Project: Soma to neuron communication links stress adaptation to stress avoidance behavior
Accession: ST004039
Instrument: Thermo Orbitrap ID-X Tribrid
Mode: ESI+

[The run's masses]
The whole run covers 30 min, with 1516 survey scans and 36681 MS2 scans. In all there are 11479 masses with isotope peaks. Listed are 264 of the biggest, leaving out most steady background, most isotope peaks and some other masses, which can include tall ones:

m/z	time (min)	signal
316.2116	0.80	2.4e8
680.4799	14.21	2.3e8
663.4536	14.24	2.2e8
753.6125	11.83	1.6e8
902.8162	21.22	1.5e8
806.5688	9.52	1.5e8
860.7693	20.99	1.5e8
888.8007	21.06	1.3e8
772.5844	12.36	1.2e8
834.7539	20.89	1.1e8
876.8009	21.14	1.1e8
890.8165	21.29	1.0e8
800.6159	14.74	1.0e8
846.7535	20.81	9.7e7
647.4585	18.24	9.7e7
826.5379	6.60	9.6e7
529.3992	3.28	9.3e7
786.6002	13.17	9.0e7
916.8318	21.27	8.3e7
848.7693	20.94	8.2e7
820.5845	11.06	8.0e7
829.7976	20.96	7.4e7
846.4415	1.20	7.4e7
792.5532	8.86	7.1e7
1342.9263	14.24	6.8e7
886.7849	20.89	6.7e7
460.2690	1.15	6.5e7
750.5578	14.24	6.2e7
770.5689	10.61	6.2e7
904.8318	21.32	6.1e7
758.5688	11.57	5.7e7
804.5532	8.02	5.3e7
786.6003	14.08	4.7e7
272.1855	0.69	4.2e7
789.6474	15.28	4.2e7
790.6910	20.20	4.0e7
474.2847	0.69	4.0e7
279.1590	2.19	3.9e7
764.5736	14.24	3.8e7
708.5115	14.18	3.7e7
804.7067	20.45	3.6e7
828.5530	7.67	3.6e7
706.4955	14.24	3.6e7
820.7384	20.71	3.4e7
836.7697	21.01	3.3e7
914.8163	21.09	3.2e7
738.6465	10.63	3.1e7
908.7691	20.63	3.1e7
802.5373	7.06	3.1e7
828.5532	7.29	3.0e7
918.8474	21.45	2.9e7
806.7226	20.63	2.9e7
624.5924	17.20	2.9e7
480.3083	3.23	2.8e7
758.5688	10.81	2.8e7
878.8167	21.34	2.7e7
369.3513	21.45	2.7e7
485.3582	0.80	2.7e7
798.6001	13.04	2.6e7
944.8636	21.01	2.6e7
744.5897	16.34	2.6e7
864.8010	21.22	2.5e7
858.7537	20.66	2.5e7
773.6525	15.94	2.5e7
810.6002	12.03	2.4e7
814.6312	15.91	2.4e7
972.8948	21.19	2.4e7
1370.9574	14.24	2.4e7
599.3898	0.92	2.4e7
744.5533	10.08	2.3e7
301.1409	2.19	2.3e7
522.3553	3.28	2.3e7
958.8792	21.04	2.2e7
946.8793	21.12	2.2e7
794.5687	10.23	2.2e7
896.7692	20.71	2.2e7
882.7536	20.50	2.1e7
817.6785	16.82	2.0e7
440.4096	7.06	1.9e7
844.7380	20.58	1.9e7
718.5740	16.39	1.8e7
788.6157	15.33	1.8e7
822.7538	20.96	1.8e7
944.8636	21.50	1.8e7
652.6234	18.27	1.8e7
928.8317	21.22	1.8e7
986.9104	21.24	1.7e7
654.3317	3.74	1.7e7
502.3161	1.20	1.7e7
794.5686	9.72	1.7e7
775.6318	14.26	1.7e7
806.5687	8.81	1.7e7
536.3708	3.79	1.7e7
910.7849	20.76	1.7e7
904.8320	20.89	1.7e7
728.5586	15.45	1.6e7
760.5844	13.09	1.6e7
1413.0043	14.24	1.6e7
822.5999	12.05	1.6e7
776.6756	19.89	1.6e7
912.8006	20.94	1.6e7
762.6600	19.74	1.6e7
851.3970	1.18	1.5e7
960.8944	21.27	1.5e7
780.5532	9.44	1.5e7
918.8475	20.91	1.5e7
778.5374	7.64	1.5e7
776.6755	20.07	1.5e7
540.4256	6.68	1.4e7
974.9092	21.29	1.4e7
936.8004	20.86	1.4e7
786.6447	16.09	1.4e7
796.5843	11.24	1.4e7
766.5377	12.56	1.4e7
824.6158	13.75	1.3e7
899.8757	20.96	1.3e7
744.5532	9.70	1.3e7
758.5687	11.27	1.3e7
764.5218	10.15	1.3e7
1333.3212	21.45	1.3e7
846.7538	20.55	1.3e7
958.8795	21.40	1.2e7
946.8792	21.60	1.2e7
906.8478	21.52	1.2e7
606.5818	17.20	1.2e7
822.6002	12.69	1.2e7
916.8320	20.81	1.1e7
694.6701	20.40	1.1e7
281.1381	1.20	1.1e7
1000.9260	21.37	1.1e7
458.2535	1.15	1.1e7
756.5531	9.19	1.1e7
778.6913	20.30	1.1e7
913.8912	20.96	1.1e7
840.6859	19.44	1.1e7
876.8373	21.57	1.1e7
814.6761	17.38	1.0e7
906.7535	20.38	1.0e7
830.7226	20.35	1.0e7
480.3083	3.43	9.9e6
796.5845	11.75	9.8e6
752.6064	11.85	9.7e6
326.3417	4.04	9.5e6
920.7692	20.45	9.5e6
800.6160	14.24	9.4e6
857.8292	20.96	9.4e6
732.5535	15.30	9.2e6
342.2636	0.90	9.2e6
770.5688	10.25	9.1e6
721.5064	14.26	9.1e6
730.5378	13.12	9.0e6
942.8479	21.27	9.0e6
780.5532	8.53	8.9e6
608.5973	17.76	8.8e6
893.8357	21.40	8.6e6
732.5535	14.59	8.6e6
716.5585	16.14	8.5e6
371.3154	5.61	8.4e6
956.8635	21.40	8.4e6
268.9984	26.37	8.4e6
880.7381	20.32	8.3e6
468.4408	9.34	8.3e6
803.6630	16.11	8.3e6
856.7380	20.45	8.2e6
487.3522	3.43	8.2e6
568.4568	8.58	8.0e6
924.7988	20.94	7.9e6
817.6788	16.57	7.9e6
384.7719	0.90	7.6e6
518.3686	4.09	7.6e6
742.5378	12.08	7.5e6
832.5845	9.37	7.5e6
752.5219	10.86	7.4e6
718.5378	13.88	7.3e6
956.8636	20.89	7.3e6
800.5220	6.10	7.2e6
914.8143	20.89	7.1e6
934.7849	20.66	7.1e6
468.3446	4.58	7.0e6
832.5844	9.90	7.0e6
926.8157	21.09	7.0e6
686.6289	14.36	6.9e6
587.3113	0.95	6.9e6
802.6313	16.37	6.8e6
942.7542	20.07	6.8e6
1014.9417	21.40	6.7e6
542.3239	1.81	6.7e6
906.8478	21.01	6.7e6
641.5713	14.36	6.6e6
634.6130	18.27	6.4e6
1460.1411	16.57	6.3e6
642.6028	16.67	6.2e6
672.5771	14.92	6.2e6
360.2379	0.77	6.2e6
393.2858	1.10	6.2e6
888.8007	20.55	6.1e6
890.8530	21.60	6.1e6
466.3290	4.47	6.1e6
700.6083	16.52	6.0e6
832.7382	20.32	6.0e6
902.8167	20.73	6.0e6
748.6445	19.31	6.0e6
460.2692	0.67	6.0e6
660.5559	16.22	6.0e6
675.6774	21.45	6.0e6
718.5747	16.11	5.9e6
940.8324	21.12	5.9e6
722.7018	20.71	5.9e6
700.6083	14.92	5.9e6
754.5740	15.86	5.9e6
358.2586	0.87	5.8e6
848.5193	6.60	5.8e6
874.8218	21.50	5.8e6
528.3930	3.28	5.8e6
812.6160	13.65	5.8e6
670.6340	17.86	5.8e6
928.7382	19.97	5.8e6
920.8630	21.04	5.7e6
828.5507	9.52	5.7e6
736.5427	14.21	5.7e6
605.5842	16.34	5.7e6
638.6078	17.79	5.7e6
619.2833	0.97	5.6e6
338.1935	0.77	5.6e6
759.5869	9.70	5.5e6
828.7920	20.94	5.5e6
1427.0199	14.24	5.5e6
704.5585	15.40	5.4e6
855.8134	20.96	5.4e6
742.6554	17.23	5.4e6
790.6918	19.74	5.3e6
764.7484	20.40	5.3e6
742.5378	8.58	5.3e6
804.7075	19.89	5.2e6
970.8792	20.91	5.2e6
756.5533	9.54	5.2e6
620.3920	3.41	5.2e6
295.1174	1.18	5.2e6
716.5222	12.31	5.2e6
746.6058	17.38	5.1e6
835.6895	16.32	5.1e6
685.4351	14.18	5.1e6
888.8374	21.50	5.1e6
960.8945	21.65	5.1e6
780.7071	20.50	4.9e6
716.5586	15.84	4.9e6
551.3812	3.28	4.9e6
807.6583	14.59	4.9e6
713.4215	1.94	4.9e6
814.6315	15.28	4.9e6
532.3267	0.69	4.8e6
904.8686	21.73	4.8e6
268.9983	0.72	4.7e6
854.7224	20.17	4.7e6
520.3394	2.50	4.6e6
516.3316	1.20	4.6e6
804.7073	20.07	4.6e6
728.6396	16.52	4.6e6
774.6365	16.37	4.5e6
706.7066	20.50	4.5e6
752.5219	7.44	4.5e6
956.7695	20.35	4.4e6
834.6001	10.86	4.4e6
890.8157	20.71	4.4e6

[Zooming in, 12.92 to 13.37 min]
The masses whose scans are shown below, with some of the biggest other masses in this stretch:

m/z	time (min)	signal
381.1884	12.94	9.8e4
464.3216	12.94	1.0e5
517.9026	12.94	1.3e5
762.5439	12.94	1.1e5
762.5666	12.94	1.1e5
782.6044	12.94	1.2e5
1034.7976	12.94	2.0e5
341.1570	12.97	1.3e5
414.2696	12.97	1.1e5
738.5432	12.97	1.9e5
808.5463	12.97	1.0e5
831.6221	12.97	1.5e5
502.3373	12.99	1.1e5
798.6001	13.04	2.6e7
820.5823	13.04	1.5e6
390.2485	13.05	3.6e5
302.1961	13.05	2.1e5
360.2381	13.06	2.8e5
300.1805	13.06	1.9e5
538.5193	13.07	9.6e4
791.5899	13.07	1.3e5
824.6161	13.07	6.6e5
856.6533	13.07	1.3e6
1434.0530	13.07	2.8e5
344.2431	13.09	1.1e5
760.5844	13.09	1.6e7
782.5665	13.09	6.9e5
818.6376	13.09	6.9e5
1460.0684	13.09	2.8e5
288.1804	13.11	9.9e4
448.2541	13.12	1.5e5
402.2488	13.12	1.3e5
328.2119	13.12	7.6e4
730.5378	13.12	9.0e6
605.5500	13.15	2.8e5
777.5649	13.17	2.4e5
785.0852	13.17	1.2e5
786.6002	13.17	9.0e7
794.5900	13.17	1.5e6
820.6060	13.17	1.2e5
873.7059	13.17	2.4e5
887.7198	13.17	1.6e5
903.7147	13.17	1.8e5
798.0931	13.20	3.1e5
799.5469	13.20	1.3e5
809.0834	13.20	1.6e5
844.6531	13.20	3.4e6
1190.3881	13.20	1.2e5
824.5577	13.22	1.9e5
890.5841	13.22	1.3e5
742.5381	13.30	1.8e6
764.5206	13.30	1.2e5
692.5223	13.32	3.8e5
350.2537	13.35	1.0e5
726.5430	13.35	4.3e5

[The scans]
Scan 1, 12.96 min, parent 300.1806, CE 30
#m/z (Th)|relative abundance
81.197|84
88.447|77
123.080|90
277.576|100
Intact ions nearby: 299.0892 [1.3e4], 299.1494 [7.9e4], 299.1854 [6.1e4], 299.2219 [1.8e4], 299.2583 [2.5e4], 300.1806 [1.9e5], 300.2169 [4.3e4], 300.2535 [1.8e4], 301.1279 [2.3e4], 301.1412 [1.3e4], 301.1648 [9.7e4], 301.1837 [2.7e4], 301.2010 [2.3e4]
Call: Composition C15H26NO5+; not identified further. Another ion of the same compound would help confirm this. Much of the strong signal is not assigned to this ion.

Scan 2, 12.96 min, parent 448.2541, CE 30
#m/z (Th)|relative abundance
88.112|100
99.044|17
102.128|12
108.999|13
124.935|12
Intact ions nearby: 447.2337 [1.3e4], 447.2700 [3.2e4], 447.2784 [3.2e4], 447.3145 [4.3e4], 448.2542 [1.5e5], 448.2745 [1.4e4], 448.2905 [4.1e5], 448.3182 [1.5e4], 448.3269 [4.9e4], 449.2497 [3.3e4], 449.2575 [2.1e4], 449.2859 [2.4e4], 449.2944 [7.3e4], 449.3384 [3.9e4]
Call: By mass alone: 102.128 C6H16N+, 99.044 C5H7O2+, 88.112 C5H14N+. The spectrum may be mixed.

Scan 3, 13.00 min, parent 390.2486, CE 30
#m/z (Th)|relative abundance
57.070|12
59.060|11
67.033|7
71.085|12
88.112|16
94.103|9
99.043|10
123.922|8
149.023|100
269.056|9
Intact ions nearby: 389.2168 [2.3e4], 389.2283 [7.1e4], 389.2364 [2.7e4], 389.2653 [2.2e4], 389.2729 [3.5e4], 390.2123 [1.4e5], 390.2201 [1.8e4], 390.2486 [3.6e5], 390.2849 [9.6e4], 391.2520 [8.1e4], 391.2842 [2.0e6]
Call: By mass alone: 88.112 C5H14N+, 71.085 C5H11+, 59.060 C2H7N2+, 57.070 C4H9+.

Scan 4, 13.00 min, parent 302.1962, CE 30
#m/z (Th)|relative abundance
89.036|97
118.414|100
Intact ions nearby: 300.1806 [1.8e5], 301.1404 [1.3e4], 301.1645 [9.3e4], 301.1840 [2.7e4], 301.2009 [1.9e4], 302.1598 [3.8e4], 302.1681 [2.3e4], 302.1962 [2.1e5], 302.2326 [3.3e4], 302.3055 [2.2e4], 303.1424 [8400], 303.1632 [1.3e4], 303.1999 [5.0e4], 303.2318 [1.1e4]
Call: Ion formula probably C15H28NO5+. This scan alone may not settle the call. Much of the strong signal is not assigned to this ion.

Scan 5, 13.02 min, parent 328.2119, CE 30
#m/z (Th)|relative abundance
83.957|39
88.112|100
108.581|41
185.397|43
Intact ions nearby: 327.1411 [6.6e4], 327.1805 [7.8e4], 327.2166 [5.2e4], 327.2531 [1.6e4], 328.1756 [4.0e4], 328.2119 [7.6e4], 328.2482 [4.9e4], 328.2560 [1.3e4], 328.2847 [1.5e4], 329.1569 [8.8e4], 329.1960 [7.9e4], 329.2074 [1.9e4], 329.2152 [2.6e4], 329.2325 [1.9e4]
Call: Ion formula probably C17H30NO5+. Another ion of the same compound would help confirm this. Much of the strong signal is not assigned to this ion. The spectrum may be mixed.

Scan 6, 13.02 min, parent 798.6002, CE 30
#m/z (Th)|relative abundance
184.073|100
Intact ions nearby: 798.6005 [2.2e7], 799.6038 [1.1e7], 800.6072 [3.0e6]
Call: Ion formula probably C45H85NO8P+.
Fragment ions: 184.073: C5H15NO4P+

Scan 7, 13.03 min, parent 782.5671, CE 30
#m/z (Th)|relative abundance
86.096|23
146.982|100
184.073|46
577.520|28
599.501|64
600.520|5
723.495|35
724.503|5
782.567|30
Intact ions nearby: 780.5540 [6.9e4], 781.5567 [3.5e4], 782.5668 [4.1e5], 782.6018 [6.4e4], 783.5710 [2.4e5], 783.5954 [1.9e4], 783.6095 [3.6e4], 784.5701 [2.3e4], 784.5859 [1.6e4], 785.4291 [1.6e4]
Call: [M+Na]+ of PC 34:1, C42H82NO8P. Estimated probability 0.96.
Fragment ions: 86.096: C5H12N+; 146.982: C2H5NaO4P+; 577.520: C37H69O4+; 782.567: C42H82NNaO8P+ precursor

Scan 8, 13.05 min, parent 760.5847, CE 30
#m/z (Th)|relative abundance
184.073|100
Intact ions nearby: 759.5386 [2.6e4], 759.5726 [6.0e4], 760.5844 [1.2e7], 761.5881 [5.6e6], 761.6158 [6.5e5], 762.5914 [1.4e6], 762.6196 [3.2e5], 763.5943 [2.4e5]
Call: C42H83NO8P+; most likely C42H82NO8P as [M+H]+. No structure assigned. Estimated probability 0.94. Class: Glycerophospholipids.
Fragment ions: 184.073: C5H15NO4P+

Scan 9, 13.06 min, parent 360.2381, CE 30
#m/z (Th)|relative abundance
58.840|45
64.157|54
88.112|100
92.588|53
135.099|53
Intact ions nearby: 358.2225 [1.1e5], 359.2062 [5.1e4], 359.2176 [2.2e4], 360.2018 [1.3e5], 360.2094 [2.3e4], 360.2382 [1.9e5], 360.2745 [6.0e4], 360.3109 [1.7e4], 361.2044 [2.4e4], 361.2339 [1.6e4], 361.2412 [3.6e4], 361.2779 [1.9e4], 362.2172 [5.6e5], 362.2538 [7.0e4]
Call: Ion formula probably C18H34NO6+. Another ion of the same compound would help confirm this. Much of the strong signal is not assigned to this ion. The spectrum may be mixed.

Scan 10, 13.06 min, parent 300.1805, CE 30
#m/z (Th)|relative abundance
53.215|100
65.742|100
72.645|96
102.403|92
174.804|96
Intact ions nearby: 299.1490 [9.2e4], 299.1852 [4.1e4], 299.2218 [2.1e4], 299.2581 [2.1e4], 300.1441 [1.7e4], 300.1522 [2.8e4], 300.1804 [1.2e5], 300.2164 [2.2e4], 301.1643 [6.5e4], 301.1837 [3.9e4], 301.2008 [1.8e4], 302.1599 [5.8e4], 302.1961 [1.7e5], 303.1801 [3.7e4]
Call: Composition C15H26NO5+; not identified further. Another ion of the same compound would help confirm this. Much of the strong signal is not assigned to this ion.

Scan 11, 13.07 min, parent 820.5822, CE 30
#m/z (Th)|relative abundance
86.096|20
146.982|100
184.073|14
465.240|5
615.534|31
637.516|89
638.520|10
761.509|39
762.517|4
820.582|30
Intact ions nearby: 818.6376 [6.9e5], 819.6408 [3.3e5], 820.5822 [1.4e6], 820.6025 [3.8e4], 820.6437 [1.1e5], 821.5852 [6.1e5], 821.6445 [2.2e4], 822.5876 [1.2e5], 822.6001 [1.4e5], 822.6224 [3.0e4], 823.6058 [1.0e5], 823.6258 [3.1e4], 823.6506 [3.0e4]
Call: Ion formula probably C45H84NNaO8P+.
Fragment ions: 86.096: C5H12N+; 146.982: C2H5NaO4P+; 615.534: C40H71O4+; 761.509: C42H75NaO8P+ (loss of C3H9N); 820.582: C45H84NNaO8P+ precursor

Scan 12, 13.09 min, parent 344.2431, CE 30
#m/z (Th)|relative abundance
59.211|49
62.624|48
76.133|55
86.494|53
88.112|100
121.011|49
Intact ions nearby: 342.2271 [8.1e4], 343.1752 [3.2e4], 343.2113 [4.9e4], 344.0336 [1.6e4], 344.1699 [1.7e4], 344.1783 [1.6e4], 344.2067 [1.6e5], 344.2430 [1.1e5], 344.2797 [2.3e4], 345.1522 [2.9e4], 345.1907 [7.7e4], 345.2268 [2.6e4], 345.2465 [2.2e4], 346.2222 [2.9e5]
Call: Ion formula probably C18H34NO5+. This scan alone may not settle the call. Much of the strong signal is not assigned to this ion. The spectrum may be mixed.

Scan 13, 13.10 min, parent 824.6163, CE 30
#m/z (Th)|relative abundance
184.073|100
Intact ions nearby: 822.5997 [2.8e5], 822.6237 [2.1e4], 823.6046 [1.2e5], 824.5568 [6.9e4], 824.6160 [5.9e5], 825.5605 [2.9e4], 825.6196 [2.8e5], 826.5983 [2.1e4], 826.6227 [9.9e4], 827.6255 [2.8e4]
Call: Composition C47H87NO8P+; not identified further. Estimated probability 1.00. Class: Glycerophospholipids.
Fragment ions: 184.073: C5H15NO4P+

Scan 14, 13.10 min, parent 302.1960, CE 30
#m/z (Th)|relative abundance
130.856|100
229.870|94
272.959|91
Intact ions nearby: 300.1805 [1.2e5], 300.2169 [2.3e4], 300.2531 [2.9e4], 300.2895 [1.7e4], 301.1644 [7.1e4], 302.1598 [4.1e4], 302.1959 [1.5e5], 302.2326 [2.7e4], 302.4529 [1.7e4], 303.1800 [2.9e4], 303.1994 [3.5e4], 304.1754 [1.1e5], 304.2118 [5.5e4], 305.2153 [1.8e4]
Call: Ion formula probably C15H28NO5+. This scan alone may not settle the call. Much of the strong signal is not assigned to this ion.

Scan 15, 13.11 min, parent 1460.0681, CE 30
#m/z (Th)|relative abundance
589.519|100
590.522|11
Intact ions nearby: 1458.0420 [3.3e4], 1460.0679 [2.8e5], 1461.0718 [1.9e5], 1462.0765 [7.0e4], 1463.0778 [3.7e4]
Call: Ion formula probably C80H153N2O16P2+. Another ion of the same compound would help confirm this. Much of the strong signal is not assigned to this ion.

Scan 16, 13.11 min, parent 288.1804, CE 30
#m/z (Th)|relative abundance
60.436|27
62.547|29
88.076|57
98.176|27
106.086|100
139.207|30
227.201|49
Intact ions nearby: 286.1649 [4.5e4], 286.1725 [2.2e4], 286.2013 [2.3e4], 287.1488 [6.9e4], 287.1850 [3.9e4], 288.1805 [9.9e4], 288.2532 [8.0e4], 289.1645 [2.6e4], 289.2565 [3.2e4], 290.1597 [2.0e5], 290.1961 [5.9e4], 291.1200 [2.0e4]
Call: Composition C14H26NO5+; not identified further. This scan alone may not settle the call. Much of the strong signal is not assigned to this ion.

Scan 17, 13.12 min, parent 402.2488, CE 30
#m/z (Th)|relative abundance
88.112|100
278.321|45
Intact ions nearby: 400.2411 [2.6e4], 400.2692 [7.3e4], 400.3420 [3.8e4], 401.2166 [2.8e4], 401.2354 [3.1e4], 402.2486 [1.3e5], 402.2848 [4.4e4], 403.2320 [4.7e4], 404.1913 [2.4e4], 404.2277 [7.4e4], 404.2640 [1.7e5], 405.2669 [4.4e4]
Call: Ion formula probably C20H36NO7+. Another ion of the same compound would help confirm this. Estimated probability 0.66.
Fragment ions: 88.112: C5H14N+

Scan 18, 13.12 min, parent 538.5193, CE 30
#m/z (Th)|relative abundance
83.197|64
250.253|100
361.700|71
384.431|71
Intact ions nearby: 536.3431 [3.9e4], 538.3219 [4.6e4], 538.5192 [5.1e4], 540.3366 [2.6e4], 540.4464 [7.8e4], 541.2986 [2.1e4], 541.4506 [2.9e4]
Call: Ion formula probably C34H68NO3+.

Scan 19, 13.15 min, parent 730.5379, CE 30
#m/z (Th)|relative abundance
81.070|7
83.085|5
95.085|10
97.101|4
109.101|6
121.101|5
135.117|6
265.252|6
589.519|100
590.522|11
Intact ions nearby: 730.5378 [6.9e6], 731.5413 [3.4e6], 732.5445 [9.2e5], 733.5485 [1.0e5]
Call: [M+H]+ of PE 35:2, C40H76NO8P (rule-based lipid annotation).
Fragment ions: 81.070: C6H9+; 83.085: C6H11+; 95.085: C7H11+; 97.101: C7H13+; 109.101: C8H13+; 121.101: C9H13+; 135.117: C10H15+; 265.252: C18H33O+; 589.519: C38H69O4+

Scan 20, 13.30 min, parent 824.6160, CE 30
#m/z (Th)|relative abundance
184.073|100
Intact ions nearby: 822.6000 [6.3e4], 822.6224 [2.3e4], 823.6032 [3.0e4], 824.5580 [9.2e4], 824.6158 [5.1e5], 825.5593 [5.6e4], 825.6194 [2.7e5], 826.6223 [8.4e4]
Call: Composition C47H87NO8P+; not identified further. Estimated probability 1.00. Class: Glycerophospholipids.
Fragment ions: 184.073: C5H15NO4P+

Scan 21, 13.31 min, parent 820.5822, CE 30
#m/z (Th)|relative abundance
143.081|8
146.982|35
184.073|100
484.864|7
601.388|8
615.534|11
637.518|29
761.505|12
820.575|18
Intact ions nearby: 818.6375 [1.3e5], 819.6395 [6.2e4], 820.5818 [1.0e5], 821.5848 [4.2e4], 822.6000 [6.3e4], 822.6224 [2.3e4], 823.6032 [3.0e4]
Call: Composition C45H84NNaO8P+; not identified further. Estimated probability 0.98. Class: Glycerophospholipids. Another ion of the same compound would help confirm this.
Fragment ions: 146.982: C2H5NaO4P+; 615.534: C40H71O4+; 637.518: C42H69O4+; 820.575: C45H84NNaO8P+ precursor

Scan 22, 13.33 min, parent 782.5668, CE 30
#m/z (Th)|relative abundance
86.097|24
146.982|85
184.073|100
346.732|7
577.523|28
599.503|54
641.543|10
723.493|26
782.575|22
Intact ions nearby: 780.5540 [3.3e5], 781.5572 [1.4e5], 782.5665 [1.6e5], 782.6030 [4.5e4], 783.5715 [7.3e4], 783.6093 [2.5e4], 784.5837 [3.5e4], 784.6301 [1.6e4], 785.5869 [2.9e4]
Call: Composition C42H82NNaO8P+; not identified further. Estimated probability 0.97.
Fragment ions: 86.097: C5H12N+; 146.982: C2H5NaO4P+; 599.503: C39H67O4+; 723.493: C39H73NaO8P+ (loss of C3H9N)

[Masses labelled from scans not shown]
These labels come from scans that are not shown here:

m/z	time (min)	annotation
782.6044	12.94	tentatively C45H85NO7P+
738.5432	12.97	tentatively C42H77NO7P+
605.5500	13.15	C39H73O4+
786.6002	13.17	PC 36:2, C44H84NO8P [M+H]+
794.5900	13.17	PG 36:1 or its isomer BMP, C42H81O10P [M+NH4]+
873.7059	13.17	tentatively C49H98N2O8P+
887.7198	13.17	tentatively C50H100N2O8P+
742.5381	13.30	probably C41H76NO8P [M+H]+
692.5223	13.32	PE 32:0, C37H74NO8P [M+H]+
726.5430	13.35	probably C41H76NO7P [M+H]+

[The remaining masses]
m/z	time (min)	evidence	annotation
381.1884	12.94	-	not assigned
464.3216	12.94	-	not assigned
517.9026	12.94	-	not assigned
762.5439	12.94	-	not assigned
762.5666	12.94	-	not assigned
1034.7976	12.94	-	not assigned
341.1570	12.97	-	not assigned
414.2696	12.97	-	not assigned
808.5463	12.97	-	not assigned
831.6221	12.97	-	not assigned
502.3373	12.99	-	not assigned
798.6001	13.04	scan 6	tentatively C45H85NO8P+
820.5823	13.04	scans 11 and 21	tentatively C45H84NNaO8P+
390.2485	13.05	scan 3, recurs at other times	not assigned (perhaps background, or a peak's tail)
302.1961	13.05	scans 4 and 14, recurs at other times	tentatively C15H28NO5+ (the spectrum may be mixed) (perhaps background, or a peak's tail)
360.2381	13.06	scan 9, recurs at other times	tentatively C18H34NO6+ (the spectrum may be mixed) (perhaps background, or a peak's tail)
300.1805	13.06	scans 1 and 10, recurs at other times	probably C15H26NO5+ (the spectrum may be mixed) (perhaps background, or a peak's tail)
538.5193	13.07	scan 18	tentatively C34H68NO3+
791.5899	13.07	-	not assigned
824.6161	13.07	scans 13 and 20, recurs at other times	C47H87NO8P+ (perhaps background, or a peak's tail)
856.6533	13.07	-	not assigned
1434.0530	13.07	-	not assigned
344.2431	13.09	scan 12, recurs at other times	tentatively C18H34NO5+ (the spectrum may be mixed) (perhaps background, or a peak's tail)
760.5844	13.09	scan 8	probably C42H82NO8P [M+H]+
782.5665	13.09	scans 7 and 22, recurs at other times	PC 34:1, C42H82NO8P [M+Na]+ (perhaps background, or a peak's tail)
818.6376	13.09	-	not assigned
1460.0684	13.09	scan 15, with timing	probably [2M+H]+ of the molecule that gives 730.5378 (PE 35:2)
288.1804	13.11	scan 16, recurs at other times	probably C14H26NO5+ (the spectrum may be mixed) (perhaps background, or a peak's tail)
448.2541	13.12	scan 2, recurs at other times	not assigned (perhaps background, or a peak's tail)
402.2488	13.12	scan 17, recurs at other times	tentatively C20H36NO7+ (perhaps background, or a peak's tail)
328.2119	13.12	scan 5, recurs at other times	tentatively C17H30NO5+ (the spectrum may be mixed) (perhaps background, or a peak's tail)
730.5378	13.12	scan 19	PE 35:2, C40H76NO8P [M+H]+
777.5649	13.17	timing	probably [M+H]+ of the molecule that gives 794.5900 (PG 36:1 or its isomer BMP)
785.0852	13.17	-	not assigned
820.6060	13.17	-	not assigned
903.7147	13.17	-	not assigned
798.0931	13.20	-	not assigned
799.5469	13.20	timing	probably [M+Na]+ of the molecule that gives 794.5900 (PG 36:1 or its isomer BMP)
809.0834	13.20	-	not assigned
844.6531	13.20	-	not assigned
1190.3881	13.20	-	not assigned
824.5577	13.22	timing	probably [M+K]+ of the molecule that gives 786.6002 (PC 36:2)
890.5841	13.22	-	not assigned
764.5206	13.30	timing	probably [M+Na]+ of the molecule that gives 742.5381 (C41H76NO8P)
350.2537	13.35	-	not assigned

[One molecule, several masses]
- At 13.12 min, 2 masses probably come from one molecule, PE 35:2 (C40H76NO8P): 730.5378 [M+H]+ and 1460.0684 [2M+H]+.
- At 13.17 min, 2 masses probably come from one molecule, PC 36:2 (C44H84NO8P): 786.6002 [M+H]+ and 824.5577 [M+K]+.
- At 13.17 min, 3 masses probably come from one molecule, PG 36:1 or its isomer BMP (C42H81O10P): 794.5900 [M+NH4]+, 777.5649 [M+H]+ and 799.5469 [M+Na]+.
- At 13.30 min, 2 masses probably come from one molecule, C41H76NO8P: 742.5381 [M+H]+ and 764.5206 [M+Na]+.